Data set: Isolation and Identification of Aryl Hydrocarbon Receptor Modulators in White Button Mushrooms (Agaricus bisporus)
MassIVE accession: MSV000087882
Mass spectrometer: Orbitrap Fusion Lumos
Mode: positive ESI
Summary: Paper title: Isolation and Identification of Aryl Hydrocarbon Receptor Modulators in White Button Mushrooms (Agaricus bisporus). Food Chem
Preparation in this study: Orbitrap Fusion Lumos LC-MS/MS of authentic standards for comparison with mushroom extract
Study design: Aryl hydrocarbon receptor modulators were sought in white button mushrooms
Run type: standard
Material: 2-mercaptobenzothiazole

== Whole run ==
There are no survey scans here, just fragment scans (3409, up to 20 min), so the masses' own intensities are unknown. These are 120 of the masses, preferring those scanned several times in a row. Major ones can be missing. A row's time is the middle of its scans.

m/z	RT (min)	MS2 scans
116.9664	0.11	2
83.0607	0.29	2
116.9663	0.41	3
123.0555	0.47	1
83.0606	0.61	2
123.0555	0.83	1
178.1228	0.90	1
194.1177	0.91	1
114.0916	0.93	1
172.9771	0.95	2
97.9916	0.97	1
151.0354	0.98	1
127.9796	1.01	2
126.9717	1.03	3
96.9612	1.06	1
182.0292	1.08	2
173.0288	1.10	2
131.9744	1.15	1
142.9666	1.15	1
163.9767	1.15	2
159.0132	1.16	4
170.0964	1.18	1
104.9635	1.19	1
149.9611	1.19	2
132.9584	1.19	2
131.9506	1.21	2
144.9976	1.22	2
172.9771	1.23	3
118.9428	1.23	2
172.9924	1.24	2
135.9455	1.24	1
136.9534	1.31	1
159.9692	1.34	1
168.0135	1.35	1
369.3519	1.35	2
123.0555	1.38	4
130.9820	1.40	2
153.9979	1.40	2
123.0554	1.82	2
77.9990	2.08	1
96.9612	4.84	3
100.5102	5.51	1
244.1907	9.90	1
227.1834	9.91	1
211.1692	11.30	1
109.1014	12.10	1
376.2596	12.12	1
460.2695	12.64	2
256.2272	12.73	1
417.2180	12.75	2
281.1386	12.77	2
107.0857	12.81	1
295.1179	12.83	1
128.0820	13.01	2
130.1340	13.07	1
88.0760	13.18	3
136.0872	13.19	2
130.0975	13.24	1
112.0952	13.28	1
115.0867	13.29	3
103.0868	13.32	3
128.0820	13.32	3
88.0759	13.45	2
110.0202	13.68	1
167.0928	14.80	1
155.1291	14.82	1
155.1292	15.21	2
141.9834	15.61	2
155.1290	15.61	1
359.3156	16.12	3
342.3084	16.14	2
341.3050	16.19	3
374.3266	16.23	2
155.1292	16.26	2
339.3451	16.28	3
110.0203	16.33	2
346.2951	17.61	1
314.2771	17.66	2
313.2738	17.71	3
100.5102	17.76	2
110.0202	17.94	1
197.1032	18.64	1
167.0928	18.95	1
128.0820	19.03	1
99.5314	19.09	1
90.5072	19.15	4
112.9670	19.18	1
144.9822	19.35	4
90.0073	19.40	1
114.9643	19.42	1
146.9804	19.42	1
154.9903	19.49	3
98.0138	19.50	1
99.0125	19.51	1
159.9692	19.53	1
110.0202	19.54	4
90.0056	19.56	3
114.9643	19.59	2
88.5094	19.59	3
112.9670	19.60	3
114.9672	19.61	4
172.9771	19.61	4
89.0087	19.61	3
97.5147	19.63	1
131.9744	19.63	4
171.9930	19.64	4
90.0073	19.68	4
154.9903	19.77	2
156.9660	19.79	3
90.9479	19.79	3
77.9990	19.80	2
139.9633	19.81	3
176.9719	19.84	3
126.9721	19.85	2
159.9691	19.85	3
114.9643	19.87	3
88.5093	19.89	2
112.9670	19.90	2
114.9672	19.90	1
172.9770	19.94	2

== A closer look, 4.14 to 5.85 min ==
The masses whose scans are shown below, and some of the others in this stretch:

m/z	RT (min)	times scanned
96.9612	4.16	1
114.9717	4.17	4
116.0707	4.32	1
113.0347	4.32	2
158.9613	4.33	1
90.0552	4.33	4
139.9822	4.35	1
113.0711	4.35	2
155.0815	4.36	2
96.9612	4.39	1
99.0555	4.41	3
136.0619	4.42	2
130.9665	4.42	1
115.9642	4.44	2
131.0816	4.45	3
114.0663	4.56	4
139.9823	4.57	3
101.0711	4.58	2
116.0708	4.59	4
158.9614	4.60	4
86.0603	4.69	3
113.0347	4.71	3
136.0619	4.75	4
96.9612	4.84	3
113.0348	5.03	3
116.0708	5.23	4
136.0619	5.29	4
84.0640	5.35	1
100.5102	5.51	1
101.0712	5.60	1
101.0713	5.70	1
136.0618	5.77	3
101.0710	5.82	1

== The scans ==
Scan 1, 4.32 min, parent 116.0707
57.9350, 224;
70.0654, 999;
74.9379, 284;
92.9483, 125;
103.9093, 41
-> [M+H]+ of C5H9NO2, probably Proline, O=C(O)C1CCCN1. Confidence 0.90. Class: Carboxylic acids and derivatives.
Ranked candidates for C5H9NO2 [M+H]+: 90% Proline, O=C(O)C1CCCN1; 10% not listed
Peaks: 70.0654 C4H8N+ pyrrolinium (proline/pyrrolidine immonium)

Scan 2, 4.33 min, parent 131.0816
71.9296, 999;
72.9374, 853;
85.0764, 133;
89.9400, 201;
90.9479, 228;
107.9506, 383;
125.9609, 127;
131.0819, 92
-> Reads as inorganic or metal-containing ion. Confidence 0.80.

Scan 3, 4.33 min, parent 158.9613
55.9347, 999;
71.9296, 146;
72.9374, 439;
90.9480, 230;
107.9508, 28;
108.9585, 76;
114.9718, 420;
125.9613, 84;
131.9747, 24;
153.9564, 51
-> Reads as salt cluster ion. Confidence 0.80.

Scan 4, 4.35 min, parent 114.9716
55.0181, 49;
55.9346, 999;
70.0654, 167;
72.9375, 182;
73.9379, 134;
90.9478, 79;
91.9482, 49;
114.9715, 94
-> Reads as inorganic or metal-containing ion. Confidence 0.80.

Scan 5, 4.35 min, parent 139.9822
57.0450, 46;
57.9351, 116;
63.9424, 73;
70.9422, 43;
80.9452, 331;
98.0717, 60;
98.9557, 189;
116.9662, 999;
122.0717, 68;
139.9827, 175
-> Reads as inorganic or metal-containing ion. Confidence 0.80.

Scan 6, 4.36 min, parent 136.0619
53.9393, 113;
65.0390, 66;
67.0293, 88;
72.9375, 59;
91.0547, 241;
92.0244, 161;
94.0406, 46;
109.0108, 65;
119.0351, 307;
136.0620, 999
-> Precursor loses NH3 to 119.0351. By mass alone: 94.0406 C4H4N3+, 92.0244 C4H2N3+, 91.0547 C7H7+, 67.0293 C3H3N2+, 65.0390 C5H5+. Possible markers: 91.0547 (benzyl or tropylium). Formula: undetermined. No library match.

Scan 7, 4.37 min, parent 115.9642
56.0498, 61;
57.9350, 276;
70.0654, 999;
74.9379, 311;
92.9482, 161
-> Formula: undetermined. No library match.

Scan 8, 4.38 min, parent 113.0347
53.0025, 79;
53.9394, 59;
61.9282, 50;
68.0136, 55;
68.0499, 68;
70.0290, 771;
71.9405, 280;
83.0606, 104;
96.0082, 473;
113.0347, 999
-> [M+H]+ of C4H4N2O2, probably Uracil, O=c1cc[nH]c(=O)[nH]1. Confidence 0.72. Class: Diazines.
Ranked candidates for C4H4N2O2 [M+H]+: 72% Uracil, O=c1cc[nH]c(=O)[nH]1; 4% 4-iminooxazin-3-one, N=c1cco[nH]c1=O; 24% not listed
Peaks: 113.0347 precursor; 96.0082 C4H2NO2+ (loss of NH3); 70.0290 C3H4NO+ (loss of HNCO); 68.0136 C3H2NO+ (loss of CH3NO); 53.0025 C3HO+ (loss of CH4N2O)

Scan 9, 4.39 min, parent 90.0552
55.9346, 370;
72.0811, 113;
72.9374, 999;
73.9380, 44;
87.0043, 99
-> Best ion formula, uncertain: C3H8NO2+. Some main peaks are unassigned, so the spectrum may be mixed.

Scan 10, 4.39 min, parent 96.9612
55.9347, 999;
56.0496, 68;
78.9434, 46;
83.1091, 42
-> Reads as inorganic or metal-containing ion. Confidence 0.65.

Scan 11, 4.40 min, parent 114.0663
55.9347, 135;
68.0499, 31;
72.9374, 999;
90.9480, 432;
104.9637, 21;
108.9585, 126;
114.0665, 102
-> Best ion formula, uncertain: C4H8N3O+. This scan alone may not settle the call. Some main peaks are unassigned, so the spectrum may be mixed.

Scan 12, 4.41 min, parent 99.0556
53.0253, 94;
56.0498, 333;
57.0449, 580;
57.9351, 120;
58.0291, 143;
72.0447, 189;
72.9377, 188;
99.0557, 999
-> Likely formula C4H6N2O ([M+H]+, ion C4H7N2O+). Confidence 0.89.
Peaks: 99.0557 precursor; 72.0447 C3H6NO+ (loss of HCN); 58.0291 C2H4NO+ (loss of C2H3N); 57.0449 C2H5N2+ (loss of C2H2O); 56.0498 C3H6N+ (loss of HNCO)

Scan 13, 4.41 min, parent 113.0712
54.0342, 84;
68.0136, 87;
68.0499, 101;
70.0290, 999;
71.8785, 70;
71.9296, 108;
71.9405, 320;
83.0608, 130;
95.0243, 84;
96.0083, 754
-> Best ion formula, uncertain: C5H9N2O+. Confidence 0.71.
Peaks: 83.0608 C4H7N2+ (loss of CH2O); 70.0290 C3H4NO+ (loss of C2H5N); 68.0499 C4H6N+ (loss of CH3NO); 68.0136 C3H2NO+ (loss of C2H7N); 54.0342 C3H4N+ (loss of C2H5NO)

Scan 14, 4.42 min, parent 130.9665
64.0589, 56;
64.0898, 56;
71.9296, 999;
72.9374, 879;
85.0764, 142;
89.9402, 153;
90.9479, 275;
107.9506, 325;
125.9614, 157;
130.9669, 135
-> Reads as inorganic or metal-containing ion. Confidence 0.80.

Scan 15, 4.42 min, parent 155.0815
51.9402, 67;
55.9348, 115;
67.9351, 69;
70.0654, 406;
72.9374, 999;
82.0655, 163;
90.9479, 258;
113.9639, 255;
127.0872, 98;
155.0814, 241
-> Best ion formula, uncertain: C7H11N2O2+. Some main peaks are unassigned, so the spectrum may be mixed.

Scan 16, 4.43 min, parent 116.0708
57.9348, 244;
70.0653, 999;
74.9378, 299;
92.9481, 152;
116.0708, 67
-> [M+H]+ of C5H9NO2, probably Proline, O=C(O)C1CCCN1. Confidence 0.90. Class: Carboxylic acids and derivatives.
Ranked candidates for C5H9NO2 [M+H]+: 90% Proline, O=C(O)C1CCCN1; 10% not listed
Peaks: 116.0708 precursor; 70.0653 C4H8N+ pyrrolinium (proline/pyrrolidine immonium)

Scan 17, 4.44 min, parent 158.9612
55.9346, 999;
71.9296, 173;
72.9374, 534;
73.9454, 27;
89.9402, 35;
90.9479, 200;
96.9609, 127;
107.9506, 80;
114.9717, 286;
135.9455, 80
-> Reads as inorganic or metal-containing ion. Confidence 0.80.

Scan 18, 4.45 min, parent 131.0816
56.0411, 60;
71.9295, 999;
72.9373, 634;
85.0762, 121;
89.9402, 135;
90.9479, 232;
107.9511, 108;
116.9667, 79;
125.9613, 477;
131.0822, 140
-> Reads as inorganic or metal-containing ion. Confidence 0.80.

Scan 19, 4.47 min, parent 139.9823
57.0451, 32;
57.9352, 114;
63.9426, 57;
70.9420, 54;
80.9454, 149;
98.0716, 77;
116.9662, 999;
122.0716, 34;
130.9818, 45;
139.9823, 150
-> Reads as inorganic or metal-containing ion. Confidence 0.80.

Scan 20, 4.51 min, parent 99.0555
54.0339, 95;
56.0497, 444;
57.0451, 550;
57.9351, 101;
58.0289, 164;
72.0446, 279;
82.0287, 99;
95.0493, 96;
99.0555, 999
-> Best ion formula, uncertain: C4H7N2O+. Confidence 0.80.
Peaks: 99.0555 precursor; 82.0287 C4H4NO+ (loss of NH3); 72.0446 C3H6NO+ (loss of HCN); 58.0289 C2H4NO+ (loss of C2H3N); 57.0451 C2H5N2+ (loss of C2H2O); 56.0497 C3H6N+ (loss of HNCO); 54.0339 C3H4N+ (loss of CH3NO)

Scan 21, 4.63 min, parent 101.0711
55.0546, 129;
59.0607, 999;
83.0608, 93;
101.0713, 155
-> Likely formula C4H8N2O ([M+H]+, ion C4H9N2O+). Confidence 0.92.
Peaks: 101.0713 precursor; 83.0608 C4H7N2+ (loss of H2O); 59.0607 C2H7N2+ (loss of C2H2O)

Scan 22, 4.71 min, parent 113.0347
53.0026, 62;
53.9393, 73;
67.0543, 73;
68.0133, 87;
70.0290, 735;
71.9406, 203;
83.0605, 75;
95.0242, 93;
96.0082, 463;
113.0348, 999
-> Level 3: C4H4N2O2 | [M+H]+ | Uracil or isomer | O=c1cc[nH]c(=O)[nH]1. Class: Diazines.
Peaks: 113.0348 precursor; 96.0082 C4H2NO2+ (loss of NH3); 95.0242 C4H3N2O+ (loss of H2O); 70.0290 C3H4NO+ (loss of HNCO); 68.0133 C3H2NO+ (loss of CH3NO); 53.0026 C3HO+ (loss of CH4N2O)

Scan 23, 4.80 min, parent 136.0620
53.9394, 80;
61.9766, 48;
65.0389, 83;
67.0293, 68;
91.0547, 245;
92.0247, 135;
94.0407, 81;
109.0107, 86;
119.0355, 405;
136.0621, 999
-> The ion is C5H6N5+. Confidence 1.00. Class: Imidazopyrimidines.
Peaks: 136.0621 precursor; 119.0355 C5H3N4+ (loss of NH3); 94.0407 C4H4N3+ (loss of CH2N2); 92.0247 C4H2N3+ (loss of CH4N2); 67.0293 C3H3N2+ (loss of C2H3N3)

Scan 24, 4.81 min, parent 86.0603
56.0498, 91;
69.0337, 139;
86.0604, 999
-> The ion is C4H8NO+. Confidence 0.99.
Peaks: 86.0604 precursor; 69.0337 C4H5O+ (loss of NH3); 56.0498 C3H6N+ (loss of CH2O)

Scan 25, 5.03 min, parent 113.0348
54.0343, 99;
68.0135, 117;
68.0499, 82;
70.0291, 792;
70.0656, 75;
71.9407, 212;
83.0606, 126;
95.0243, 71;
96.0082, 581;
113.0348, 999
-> Formula C4H4N2O2, ion [M+H]+. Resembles Uracil (O=c1cc[nH]c(=O)[nH]1) but not peak for peak; possibly an isomer. Class: Organoheterocyclic compounds > Diazines.
Peaks: 113.0348 precursor; 96.0082 C4H2NO2+ (loss of NH3); 95.0243 C4H3N2O+ (loss of H2O); 70.0291 C3H4NO+ (loss of HNCO); 68.0135 C3H2NO+ (loss of CH3NO)

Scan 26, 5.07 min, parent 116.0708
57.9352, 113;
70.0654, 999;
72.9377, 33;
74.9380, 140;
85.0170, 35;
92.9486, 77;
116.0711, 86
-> The ion is C5H10NO2+. Confidence 1.00. Class: Carboxylic acids and derivatives.
Ranked candidates for C5H9NO2 [M+H]+: 39% Proline, O=C(O)C1CCCN1; 61% not listed
Peaks: 116.0711 precursor; 70.0654 C4H8N+ (loss of CH2O2)

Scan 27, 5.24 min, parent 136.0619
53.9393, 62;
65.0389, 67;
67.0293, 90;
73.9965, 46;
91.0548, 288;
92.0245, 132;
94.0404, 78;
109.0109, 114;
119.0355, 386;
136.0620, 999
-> The ion is C5H6N5+. Confidence 1.00. Class: Imidazopyrimidines.
Peaks: 136.0620 precursor; 119.0355 C5H3N4+ (loss of NH3); 94.0404 C4H4N3+ (loss of CH2N2); 92.0245 C4H2N3+ (loss of CH4N2); 67.0293 C3H3N2+ (loss of C2H3N3)

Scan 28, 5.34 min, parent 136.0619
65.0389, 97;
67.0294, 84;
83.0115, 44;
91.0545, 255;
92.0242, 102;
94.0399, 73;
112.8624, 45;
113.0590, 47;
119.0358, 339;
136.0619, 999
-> The ion is C5H6N5+. Confidence 1.00.
Peaks: 136.0619 precursor; 119.0358 C5H3N4+ (loss of NH3); 94.0399 C4H4N3+ (loss of CH2N2); 92.0242 C4H2N3+ (loss of CH4N2); 67.0294 C3H3N2+ (loss of C2H3N3)

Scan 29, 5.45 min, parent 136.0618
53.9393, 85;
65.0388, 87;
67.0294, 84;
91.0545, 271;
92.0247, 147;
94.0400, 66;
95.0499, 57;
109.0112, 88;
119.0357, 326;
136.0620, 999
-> The ion is C5H6N5+. Confidence 1.00. Class: Imidazopyrimidines.
Peaks: 136.0620 precursor; 119.0357 C5H3N4+ (loss of NH3); 94.0400 C4H4N3+ (loss of CH2N2); 92.0247 C4H2N3+ (loss of CH4N2); 67.0294 C3H3N2+ (loss of C2H3N3)

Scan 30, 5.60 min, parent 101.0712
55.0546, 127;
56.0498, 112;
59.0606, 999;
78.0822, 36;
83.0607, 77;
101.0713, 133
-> Likely formula C4H8N2O ([M+H]+, ion C4H9N2O+). Confidence 0.89.
Peaks: 101.0713 precursor; 83.0607 C4H7N2+ (loss of H2O); 59.0606 C2H7N2+ (loss of C2H2O); 56.0498 C3H6N+ (loss of CH3NO)

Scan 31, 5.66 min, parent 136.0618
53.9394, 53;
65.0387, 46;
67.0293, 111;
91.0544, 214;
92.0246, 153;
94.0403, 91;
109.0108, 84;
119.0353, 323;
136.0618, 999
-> The ion is C5H6N5+. Confidence 1.00. Class: Imidazopyrimidines.
Peaks: 136.0618 precursor; 119.0353 C5H3N4+ (loss of NH3); 94.0403 C4H4N3+ (loss of CH2N2); 92.0246 C4H2N3+ (loss of CH4N2); 67.0293 C3H3N2+ (loss of C2H3N3)

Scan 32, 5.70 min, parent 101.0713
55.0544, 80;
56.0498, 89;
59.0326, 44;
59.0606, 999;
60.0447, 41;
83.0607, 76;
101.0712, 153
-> Likely formula C4H8N2O ([M+H]+, ion C4H9N2O+). Confidence 0.89.
Peaks: 101.0712 precursor; 83.0607 C4H7N2+ (loss of H2O); 60.0447 C2H6NO+ (loss of C2H3N); 59.0606 C2H7N2+ (loss of C2H2O); 56.0498 C3H6N+ (loss of CH3NO)

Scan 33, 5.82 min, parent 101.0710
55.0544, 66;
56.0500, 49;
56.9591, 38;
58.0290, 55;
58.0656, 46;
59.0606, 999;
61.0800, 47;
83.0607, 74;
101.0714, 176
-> The ion is C4H9N2O+. Confidence 0.95.
Peaks: 101.0714 precursor; 83.0607 C4H7N2+ (loss of H2O); 59.0606 C2H7N2+ (loss of C2H2O); 58.0656 C3H8N+ (loss of HNCO); 58.0290 C2H4NO+ (loss of C2H5N); 56.0500 C3H6N+ (loss of CH3NO)

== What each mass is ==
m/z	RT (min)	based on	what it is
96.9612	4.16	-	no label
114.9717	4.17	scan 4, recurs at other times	probably an inorganic or metal-containing ion (perhaps background, or a peak's tail)
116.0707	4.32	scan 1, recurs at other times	likely Proline, C5H9NO2 [M+H]+ (perhaps background, or a peak's tail)
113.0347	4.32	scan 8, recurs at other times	likely Uracil, C4H4N2O2 [M+H]+ (perhaps background, or a peak's tail)
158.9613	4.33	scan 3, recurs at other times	probably a salt cluster ion (perhaps background, or a peak's tail)
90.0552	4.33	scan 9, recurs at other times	tentatively C3H8NO2+ (the spectrum may be mixed) (perhaps background, or a peak's tail)
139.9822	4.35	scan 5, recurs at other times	probably an inorganic or metal-containing ion (perhaps background, or a peak's tail)
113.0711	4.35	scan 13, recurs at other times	tentatively C5H9N2O+ (perhaps background, or a peak's tail)
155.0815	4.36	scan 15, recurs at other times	tentatively C7H11N2O2+ (the spectrum may be mixed) (perhaps background, or a peak's tail)
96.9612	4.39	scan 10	probably an inorganic or metal-containing ion
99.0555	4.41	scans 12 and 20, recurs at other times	probably C4H6N2O [M+H]+ (perhaps background, or a peak's tail)
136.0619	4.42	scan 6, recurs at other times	no label (perhaps background, or a peak's tail)
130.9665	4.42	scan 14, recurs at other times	probably an inorganic or metal-containing ion (perhaps background, or a peak's tail)
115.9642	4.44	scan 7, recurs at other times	no label (perhaps background, or a peak's tail)
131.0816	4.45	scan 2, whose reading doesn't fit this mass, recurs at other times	no label (perhaps background, or a peak's tail)
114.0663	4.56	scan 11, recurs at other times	tentatively C4H8N3O+ (the spectrum may be mixed) (perhaps background, or a peak's tail)
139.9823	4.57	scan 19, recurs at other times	probably an inorganic or metal-containing ion (perhaps background, or a peak's tail)
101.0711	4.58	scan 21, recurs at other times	probably C4H8N2O [M+H]+ (perhaps background, or a peak's tail)
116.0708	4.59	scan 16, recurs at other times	likely Proline, C5H9NO2 [M+H]+ (perhaps background, or a peak's tail)
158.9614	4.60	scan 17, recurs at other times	probably an inorganic or metal-containing ion (perhaps background, or a peak's tail)
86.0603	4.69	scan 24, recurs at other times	C4H8NO+ (perhaps background, or a peak's tail)
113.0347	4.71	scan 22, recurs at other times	tentatively Uracil or an isomer, C4H4N2O2 [M+H]+ (perhaps background, or a peak's tail)
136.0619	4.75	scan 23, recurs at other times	C5H6N5+ (perhaps background, or a peak's tail)
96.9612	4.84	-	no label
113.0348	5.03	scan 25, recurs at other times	tentatively Uracil or an isomer, C4H4N2O2 [M+H]+ (perhaps background, or a peak's tail)
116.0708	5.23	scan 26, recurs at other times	C5H10NO2+ (perhaps background, or a peak's tail)
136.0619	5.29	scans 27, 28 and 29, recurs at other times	C5H6N5+ (perhaps background, or a peak's tail)
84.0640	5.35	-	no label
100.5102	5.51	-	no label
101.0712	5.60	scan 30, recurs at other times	probably C4H8N2O [M+H]+ (perhaps background, or a peak's tail)
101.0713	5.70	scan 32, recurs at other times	probably C4H8N2O [M+H]+ (perhaps background, or a peak's tail)
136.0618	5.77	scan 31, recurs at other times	C5H6N5+ (perhaps background, or a peak's tail)
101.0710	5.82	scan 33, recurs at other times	C4H9N2O+ (perhaps background, or a peak's tail)